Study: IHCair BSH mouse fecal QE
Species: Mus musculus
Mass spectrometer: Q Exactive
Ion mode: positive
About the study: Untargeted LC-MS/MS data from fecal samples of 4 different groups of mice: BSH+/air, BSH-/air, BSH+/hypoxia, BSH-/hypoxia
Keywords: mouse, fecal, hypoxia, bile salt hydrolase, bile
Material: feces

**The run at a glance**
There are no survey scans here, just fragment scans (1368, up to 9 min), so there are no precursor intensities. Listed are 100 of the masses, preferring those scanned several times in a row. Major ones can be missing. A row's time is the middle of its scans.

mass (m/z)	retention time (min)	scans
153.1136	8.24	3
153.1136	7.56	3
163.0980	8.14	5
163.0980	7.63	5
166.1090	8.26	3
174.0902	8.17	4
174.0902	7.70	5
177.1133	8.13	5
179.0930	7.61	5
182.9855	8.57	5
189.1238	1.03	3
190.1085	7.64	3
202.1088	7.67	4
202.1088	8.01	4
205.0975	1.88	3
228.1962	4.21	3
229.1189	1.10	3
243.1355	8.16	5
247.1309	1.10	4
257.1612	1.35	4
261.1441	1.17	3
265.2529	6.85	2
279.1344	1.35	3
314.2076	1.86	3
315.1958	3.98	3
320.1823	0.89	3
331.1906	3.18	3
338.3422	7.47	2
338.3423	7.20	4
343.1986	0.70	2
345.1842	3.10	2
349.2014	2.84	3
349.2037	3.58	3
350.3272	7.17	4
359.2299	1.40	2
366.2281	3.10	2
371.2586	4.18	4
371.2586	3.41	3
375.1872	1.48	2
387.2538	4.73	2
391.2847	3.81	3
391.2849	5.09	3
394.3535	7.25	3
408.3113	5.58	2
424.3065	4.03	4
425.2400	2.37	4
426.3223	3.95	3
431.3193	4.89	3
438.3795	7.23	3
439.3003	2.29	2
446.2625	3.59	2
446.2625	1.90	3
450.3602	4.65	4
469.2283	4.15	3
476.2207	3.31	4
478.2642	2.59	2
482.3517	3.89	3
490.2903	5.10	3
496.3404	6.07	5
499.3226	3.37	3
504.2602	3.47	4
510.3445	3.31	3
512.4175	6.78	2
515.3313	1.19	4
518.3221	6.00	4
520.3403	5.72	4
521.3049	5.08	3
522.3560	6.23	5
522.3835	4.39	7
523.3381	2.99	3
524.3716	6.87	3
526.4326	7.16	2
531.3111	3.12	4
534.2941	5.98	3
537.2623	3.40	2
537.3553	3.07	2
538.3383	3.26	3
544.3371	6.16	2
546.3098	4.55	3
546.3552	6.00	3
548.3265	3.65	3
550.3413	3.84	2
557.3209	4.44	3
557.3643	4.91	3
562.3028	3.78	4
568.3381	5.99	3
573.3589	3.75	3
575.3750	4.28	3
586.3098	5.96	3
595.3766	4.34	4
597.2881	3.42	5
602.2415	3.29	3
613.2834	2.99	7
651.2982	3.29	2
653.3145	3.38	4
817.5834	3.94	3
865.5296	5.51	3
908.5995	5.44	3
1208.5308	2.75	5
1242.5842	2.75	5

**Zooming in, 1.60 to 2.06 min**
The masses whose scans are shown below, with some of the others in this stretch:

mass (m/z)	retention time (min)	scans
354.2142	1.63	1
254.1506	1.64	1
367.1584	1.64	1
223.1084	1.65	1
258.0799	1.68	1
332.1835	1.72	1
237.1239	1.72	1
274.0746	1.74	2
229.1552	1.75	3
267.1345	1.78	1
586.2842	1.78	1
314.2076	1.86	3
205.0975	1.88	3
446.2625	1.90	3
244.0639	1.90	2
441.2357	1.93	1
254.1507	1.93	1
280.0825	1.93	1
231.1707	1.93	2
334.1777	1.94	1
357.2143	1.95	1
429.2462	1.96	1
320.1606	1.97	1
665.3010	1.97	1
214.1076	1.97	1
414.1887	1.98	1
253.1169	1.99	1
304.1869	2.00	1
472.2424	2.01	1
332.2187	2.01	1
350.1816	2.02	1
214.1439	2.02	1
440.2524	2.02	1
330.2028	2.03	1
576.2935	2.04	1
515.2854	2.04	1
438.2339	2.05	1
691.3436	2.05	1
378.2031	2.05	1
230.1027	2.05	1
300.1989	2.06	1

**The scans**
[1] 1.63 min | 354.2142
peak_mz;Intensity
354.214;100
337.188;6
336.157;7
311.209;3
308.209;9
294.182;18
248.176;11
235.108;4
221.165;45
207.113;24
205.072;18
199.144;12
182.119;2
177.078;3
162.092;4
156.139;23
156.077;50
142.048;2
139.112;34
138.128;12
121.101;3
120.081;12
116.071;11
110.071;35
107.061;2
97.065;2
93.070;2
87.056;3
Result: Best ion formula, uncertain: C16H28N5O4+.
Fragment ions:
- 87.056 C3H7N2O+
- 93.070 C7H9+
- 97.065 C6H9O+
- 107.061 C6H7N2+
- 110.071 C5H8N3+
- 116.071 C5H10NO2+
- 120.081 C8H10N+
- 121.101 C9H13+
- 138.128 C9H16N+
- 139.112 C9H15O+
- 156.077 C6H10N3O2+
- 156.139 C9H18NO+
- 162.092 C10H12NO+
- 177.078 C8H9N4O+
- 182.119 C10H16NO2+
- 199.144 C10H19N2O2+
- 207.113 C11H15N2O2+
- 221.165 C13H21N2O+
- 235.108 C12H15N2O3+
- 248.176 C14H22N3O+
- 294.182 C15H24N3O3+
- 308.209 C15H26N5O2+
- 311.209 C15H27N4O3+
- 337.188 C16H25N4O4+
- 354.214 precursor

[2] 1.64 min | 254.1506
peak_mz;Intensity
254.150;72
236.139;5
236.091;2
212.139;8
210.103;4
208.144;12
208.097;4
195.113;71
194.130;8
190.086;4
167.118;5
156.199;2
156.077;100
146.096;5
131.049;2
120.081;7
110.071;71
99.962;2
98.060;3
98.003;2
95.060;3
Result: Ion C12H20N3O3+, likely [M+H]+ of C12H19N3O3; structure open. Class: Carboxylic acids and derivatives.
Fragment ions:
- 110.071 C5H8N3+
- 120.081 C8H10N+
- 146.096 C10H12N+
- 156.077 C6H10N3O2+
- 167.118 C9H15N2O+
- 190.086 C11H12NO2+
- 194.130 C10H16N3O+
- 195.113 C10H15N2O2+
- 208.097 C11H14NO3+
- 208.144 C11H18N3O+
- 212.139 C10H18N3O2+
- 236.139 C12H18N3O2+
- 254.150 precursor

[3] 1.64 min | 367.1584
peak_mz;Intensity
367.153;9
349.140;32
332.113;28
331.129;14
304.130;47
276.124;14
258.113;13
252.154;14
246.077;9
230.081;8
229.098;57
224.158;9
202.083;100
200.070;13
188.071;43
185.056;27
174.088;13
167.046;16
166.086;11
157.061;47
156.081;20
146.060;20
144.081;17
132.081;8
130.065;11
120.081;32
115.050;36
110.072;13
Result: By mass alone: 157.061 C6H9N2O3+, 156.081 C11H10N+, 144.081 C10H10N+, 132.081 C9H10N+, 130.065 C9H8N+, 120.081 C8H10N+, 115.050 C4H7N2O2+, 110.072 C5H8N3+. Commonly read as 120.081 (phenylalanine immonium), though other structures fit.

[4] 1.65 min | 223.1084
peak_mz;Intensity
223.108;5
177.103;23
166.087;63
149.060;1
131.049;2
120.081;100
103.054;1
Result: [M+H]+ of Glycyl-L-phenylalanine (C11H14N2O3); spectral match. NCC(=O)NC(Cc1ccccc1)C(=O)O.
Fragment ions:
- 103.054 C8H7+
- 120.081 C8H10N+ phenylalanine immonium
- 131.049 C9H7O+
- 149.060 C9H9O2+
- 166.087 C9H12NO2+
- 177.103 C10H13N2O+
- 223.108 precursor

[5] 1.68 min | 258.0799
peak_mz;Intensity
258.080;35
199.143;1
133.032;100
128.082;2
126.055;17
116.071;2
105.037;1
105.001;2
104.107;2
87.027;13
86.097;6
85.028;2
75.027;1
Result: Formula candidates: C11H16NO4S+, score 0.88. If right, neutral C11H15NO4S, [M+H]+. Assuming C11H16NO4S+: assigned ions: 133.032 C5H9O2S+, 126.055 C6H8NO2+, 87.027 C4H7S+, 86.097 C5H12N+.

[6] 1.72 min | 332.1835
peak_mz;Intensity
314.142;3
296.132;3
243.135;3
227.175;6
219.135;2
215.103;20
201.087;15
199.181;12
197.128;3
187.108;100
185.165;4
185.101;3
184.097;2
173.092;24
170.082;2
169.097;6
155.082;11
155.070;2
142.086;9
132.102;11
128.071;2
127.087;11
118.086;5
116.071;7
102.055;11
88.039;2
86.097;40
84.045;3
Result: Ion C14H26N3O6+, likely [M+H]+ of C14H25N3O6; structure open.
Candidates for C14H25N3O6 [M+H]+, with the chance of each:
- Asp-Val-Val, CC(C)C(NC(=O)C(NC(=O)C(N)CC(=O)O)C(C)C)C(=O)O: 0.14
- none of these: 0.86
Fragment ions:
- 86.097 C5H12N+
- 102.055 C4H8NO2+
- 116.071 C5H10NO2+
- 118.086 C5H12NO2+
- 127.087 C6H11N2O+
- 132.102 C6H14NO2+
- 142.086 C7H12NO2+
- 155.082 C7H11N2O2+
- 169.097 C8H13N2O2+
- 173.092 C7H13N2O3+
- 185.165 C10H21N2O+
- 187.108 C8H15N2O3+
- 199.181 C11H23N2O+
- 201.087 C8H13N2O4+
- 215.103 C9H15N2O4+
- 227.175 C12H23N2O2+

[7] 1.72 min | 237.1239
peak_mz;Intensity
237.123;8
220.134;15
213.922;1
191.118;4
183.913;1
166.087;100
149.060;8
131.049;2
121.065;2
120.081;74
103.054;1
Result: Ion C12H17N2O3+, likely [M+H]+ of C12H16N2O3; structure open.
Candidates for C12H16N2O3 [M+H]+, with the chance of each:
- Ala-phe, CC(N)C(=O)NC(Cc1ccccc1)C(=O)O: 0.30
- none of these: 0.70
Fragment ions:
- 120.081 C8H10N+
- 149.060 C9H9O2+
- 166.087 C9H12NO2+
- 191.118 C11H15N2O+
- 237.123 precursor

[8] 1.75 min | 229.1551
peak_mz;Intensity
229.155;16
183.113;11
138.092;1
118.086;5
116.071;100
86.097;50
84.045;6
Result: [M+H]+ of C11H20N2O3; a weak lead is H-Ile-Pro-OH, CCC(C)C(N)C(=O)N1CCCC1C(=O)O or something close to it.
Candidates for C11H20N2O3 [M+H]+, with the chance of each:
- H-Ile-Pro-OH, CCC(C)C(N)C(=O)N1CCCC1C(=O)O: 0.18
- Leucylproline, CC(C)CC(N)C(=O)N1CCCC1C(=O)O: 0.14
- none of these: 0.68
Fragment ions:
- 84.045 C4H6NO+
- 86.097 C5H12N+
- 116.071 C5H10NO2+
- 118.086 C5H12NO2+
- 183.113 C9H15N2O2+
- 229.155 precursor

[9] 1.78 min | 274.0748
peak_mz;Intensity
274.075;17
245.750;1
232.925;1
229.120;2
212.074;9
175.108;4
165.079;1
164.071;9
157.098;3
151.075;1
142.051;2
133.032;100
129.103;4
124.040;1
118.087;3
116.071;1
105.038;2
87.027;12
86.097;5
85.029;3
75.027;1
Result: Best ion formula, uncertain: C11H16NO5S+.
Fragment ions:
- 86.097 C5H12N+
- 87.027 C4H7S+
- 133.032 C5H9O2S+
- 164.071 C9H10NO2+
- 212.074 C10H14NO2S+
- 274.075 precursor

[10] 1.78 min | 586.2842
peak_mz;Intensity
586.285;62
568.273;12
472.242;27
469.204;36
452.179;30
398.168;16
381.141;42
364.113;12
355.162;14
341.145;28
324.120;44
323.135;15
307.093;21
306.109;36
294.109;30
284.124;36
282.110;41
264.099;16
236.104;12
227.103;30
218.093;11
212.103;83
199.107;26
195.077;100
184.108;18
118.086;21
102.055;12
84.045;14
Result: Best ion formula, uncertain: C24H40N7O10+.
Fragment ions:
- 84.045 C4H6NO+
- 102.055 C4H8NO2+
- 118.086 C5H12NO2+
- 184.108 C8H14N3O2+
- 195.077 C9H11N2O3+
- 199.107 C7H13N5O2+•
- 212.103 C9H14N3O3+
- 218.093 C11H12N3O2+
- 236.104 C11H14N3O3+
- 284.124 C12H18N3O5+
- 324.120 C14H18N3O6+
- 381.141 C16H21N4O7+
- 398.168 C16H24N5O7+
- 452.179 C19H26N5O8+
- 469.204 C19H29N6O8+
- 472.242 C20H34N5O8+
- 568.273 C24H38N7O9+
- 586.285 precursor

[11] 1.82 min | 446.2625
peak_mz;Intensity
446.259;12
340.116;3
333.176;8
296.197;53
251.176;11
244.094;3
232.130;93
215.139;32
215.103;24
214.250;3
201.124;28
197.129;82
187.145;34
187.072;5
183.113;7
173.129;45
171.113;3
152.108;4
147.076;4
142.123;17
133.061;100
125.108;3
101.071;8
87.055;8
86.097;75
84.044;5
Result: By mass alone: 142.123 C8H16NO+, 101.071 C4H9N2O+, 87.055 C3H7N2O+, 86.097 C5H12N+, 84.044 C4H6NO+. Commonly read as 86.097 (leucine or isoleucine immonium), though other structures fit.

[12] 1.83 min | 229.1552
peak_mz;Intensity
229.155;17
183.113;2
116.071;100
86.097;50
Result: [M+H]+ of C11H20N2O3; a weak lead is H-Ile-Pro-OH, CCC(C)C(N)C(=O)N1CCCC1C(=O)O or something close to it.
Candidates for C11H20N2O3 [M+H]+, with the chance of each:
- H-Ile-Pro-OH, CCC(C)C(N)C(=O)N1CCCC1C(=O)O: 0.39
- Leucylproline, CC(C)CC(N)C(=O)N1CCCC1C(=O)O: 0.26
- 1-[(2S)-2-aminohexanoyl]pyrrolidine-2-carboxylic acid, CCCCC(N)C(=O)N1CCCC1C(=O)O: 0.03
- none of these: 0.32
Fragment ions:
- 86.097 C5H12N+
- 116.071 C5H10NO2+
- 229.155 precursor

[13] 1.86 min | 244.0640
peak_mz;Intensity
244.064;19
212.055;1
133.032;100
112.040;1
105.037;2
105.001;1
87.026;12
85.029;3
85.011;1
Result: Best ion formula, uncertain: C10H14NO4S+. This scan alone may not settle the call.
Fragment ions:
- 87.026 C4H7S+
- 133.032 C5H9O2S+
- 244.064 precursor

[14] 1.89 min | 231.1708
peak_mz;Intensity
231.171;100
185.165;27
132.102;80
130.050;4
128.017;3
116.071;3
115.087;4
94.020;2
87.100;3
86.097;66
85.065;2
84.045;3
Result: Ion C11H23N2O3+, likely [M+H]+ of C11H22N2O3; structure open. Class: Carboxylic acids and derivatives.
Candidates for C11H22N2O3 [M+H]+, with the chance of each:
- Valylleucine, CC(C)CC(NC(=O)C(N)C(C)C)C(=O)O: 0.25
- ValylIsoleucine, CCC(C)C(NC(=O)C(N)C(C)C)C(=O)O: 0.11
- Leucylvaline, CC(C)CC(N)C(=O)NC(C(=O)O)C(C)C: 0.04
- none of these: 0.60
Fragment ions:
- 86.097 C5H12N+
- 115.087 C5H11N2O+
- 130.050 C5H8NO3+
- 132.102 C6H14NO2+
- 185.165 C10H21N2O+
- 231.171 precursor

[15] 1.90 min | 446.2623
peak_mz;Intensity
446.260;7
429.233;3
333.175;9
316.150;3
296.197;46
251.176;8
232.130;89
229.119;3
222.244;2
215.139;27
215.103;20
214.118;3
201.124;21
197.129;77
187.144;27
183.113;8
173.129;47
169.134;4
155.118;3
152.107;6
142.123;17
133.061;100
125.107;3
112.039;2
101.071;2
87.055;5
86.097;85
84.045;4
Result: Formula candidates: C19H36N5O7+, score 0.31. By mass alone: 173.129 C8H17N2O2+, 142.123 C8H16NO+, 87.055 C3H7N2O+, 86.097 C5H12N+. Commonly read as 86.097 (leucine or isoleucine immonium), though other structures fit.

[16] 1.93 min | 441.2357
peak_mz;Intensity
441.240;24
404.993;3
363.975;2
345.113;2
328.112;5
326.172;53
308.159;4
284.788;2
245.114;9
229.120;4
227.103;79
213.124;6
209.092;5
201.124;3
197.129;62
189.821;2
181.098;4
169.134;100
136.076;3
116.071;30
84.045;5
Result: Ion C20H33N4O7+, likely [M+H]+ of C20H32N4O7; structure open.
Candidates for C20H32N4O7 [M+H]+, with the chance of each:
- CC(C)C(NC(=O)C1CCCN1)C(=O)NC(CCC(=O)O)C(=O)N1CCCC1C(=O)O (in silico): 0.22
- none of these: 0.78
Fragment ions:
- 84.045 C4H6NO+
- 116.071 C5H10NO2+
- 169.134 C9H17N2O+
- 197.129 C10H17N2O2+
- 209.092 C10H13N2O3+
- 213.124 C10H17N2O3+
- 227.103 C10H15N2O4+
- 229.120 C10H17N2O4+
- 245.114 C10H17N2O5+
- 326.172 C15H24N3O5+
- 441.240 precursor

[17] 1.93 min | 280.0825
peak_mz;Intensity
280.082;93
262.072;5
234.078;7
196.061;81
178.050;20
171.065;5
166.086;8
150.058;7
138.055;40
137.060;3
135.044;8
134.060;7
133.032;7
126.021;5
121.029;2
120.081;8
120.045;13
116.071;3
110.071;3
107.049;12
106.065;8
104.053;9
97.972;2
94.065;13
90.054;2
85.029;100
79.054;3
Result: Best formula C13H13NO6 as [M+H]+; not identified further.
Fragment ions:
- 85.029 C4H5O2+
- 94.065 C6H8N+
- 106.065 C7H8N+
- 107.049 C7H7O+
- 120.045 C7H6NO+
- 120.081 C8H10N+
- 134.060 C8H8NO+
- 135.044 C8H7O2+
- 138.055 C7H8NO2+
- 166.086 C9H12NO2+
- 171.065 C8H11O4+
- 178.050 C9H8NO3+
- 196.061 C9H10NO4+
- 262.072 C13H12NO5+
- 280.082 precursor

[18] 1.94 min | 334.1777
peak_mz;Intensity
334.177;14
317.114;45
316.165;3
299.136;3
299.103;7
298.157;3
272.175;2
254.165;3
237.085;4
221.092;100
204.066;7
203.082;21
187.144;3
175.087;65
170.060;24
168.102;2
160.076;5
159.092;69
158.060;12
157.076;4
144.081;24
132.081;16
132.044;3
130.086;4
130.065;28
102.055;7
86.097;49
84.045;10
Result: Ion C17H24N3O4+, likely [M+H]+ of C17H23N3O4; structure open.
Fragment ions:
- 84.045 C4H6NO+
- 86.097 C5H12N+
- 102.055 C4H8NO2+
- 130.065 C9H8N+
- 132.081 C9H10N+
- 144.081 C10H10N+
- 157.076 C10H9N2+
- 158.060 C10H8NO+
- 159.092 C10H11N2+
- 160.076 C10H10NO+
- 170.060 C11H8NO+
- 175.087 C10H11N2O+
- 203.082 C11H11N2O2+
- 204.066 C11H10NO3+
- 221.092 C11H13N2O3+
- 334.177 precursor

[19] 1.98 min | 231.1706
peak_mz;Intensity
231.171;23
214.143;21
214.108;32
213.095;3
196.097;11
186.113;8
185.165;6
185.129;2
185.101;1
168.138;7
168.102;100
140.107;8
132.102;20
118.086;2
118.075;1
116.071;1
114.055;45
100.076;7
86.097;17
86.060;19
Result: Ion C11H23N2O3+, likely [M+H]+ of C11H22N2O3; structure open. Class: Carboxylic acids and derivatives.
Candidates for C11H22N2O3 [M+H]+, with the chance of each:
- 2-(5-aminopentanoylamino)-4-methylpentanoic acid, CC(C)CC(NC(=O)CCCCN)C(=O)O: 0.27
- 2-(5-aminopentanoylamino)-3-methylpentanoic acid, CCC(C)C(NC(=O)CCCCN)C(=O)O (in silico): 0.05
- none of these: 0.68
Fragment ions:
- 86.060 C4H8NO+
- 86.097 C5H12N+
- 100.076 C5H10NO+
- 114.055 C5H8NO2+
- 132.102 C6H14NO2+
- 140.107 C8H14NO+
- 168.102 C9H14NO2+
- 168.138 C10H18NO+
- 185.165 C10H21N2O+
- 186.113 C9H16NO3+
- 214.143 C11H20NO3+
- 231.171 precursor

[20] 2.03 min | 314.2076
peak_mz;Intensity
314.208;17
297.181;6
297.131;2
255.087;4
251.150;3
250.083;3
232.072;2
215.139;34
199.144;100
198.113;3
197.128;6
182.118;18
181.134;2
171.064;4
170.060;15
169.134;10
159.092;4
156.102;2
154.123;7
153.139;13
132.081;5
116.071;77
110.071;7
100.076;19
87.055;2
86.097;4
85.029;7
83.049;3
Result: Ion C15H28N3O4+, likely [M+H]+ of C15H27N3O4; structure open. Class: Carboxylic acids and derivatives.
Fragment ions:
- 85.029 C4H5O2+
- 100.076 C5H10NO+
- 110.071 C5H8N3+
- 116.071 C5H10NO2+
- 132.081 C9H10N+
- 153.139 C9H17N2+
- 154.123 C9H16NO+
- 159.092 C10H11N2+
- 169.134 C9H17N2O+
- 170.060 C11H8NO+
- 182.118 C10H16NO2+
- 197.128 C10H17N2O2+
- 199.144 C10H19N2O2+
- 215.139 C10H19N2O3+
- 297.181 C15H25N2O4+
- 314.208 precursor

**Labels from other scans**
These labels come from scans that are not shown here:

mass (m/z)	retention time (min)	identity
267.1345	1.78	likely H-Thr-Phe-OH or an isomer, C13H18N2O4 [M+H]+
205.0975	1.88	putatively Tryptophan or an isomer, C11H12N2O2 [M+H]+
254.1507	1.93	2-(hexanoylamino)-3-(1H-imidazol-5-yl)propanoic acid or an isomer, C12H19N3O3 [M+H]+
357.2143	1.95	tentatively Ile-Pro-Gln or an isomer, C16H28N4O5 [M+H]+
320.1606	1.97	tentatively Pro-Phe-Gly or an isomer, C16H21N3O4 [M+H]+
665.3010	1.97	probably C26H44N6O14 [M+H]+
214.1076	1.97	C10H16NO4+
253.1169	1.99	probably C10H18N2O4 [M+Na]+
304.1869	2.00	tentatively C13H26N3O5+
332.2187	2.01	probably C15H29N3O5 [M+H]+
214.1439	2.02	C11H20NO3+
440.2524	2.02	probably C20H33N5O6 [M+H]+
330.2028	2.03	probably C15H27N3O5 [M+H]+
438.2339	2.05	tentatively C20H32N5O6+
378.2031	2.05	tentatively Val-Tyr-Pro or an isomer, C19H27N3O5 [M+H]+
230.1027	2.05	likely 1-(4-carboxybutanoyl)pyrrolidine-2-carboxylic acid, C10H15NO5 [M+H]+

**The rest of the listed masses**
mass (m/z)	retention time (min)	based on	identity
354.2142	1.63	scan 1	tentatively C16H28N5O4+
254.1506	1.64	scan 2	probably C12H19N3O3 [M+H]+
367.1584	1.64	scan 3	unknown
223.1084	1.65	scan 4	putatively Glycyl-L-phenylalanine, C11H14N2O3 [M+H]+
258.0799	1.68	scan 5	unknown
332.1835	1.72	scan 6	probably C14H25N3O6 [M+H]+
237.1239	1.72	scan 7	probably C12H16N2O3 [M+H]+
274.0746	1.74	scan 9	tentatively C11H16NO5S+
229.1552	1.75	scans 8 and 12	tentatively H-Ile-Pro-OH or an isomer, C11H20N2O3 [M+H]+
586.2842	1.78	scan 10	tentatively C24H40N7O10+
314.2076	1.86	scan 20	probably C15H27N3O4 [M+H]+
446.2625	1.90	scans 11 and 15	unknown
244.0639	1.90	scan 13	tentatively C10H14NO4S+
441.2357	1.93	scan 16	probably C20H32N4O7 [M+H]+
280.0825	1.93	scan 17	probably C13H13NO6 [M+H]+
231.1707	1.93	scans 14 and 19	probably C11H22N2O3 [M+H]+
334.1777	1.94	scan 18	probably C17H23N3O4 [M+H]+
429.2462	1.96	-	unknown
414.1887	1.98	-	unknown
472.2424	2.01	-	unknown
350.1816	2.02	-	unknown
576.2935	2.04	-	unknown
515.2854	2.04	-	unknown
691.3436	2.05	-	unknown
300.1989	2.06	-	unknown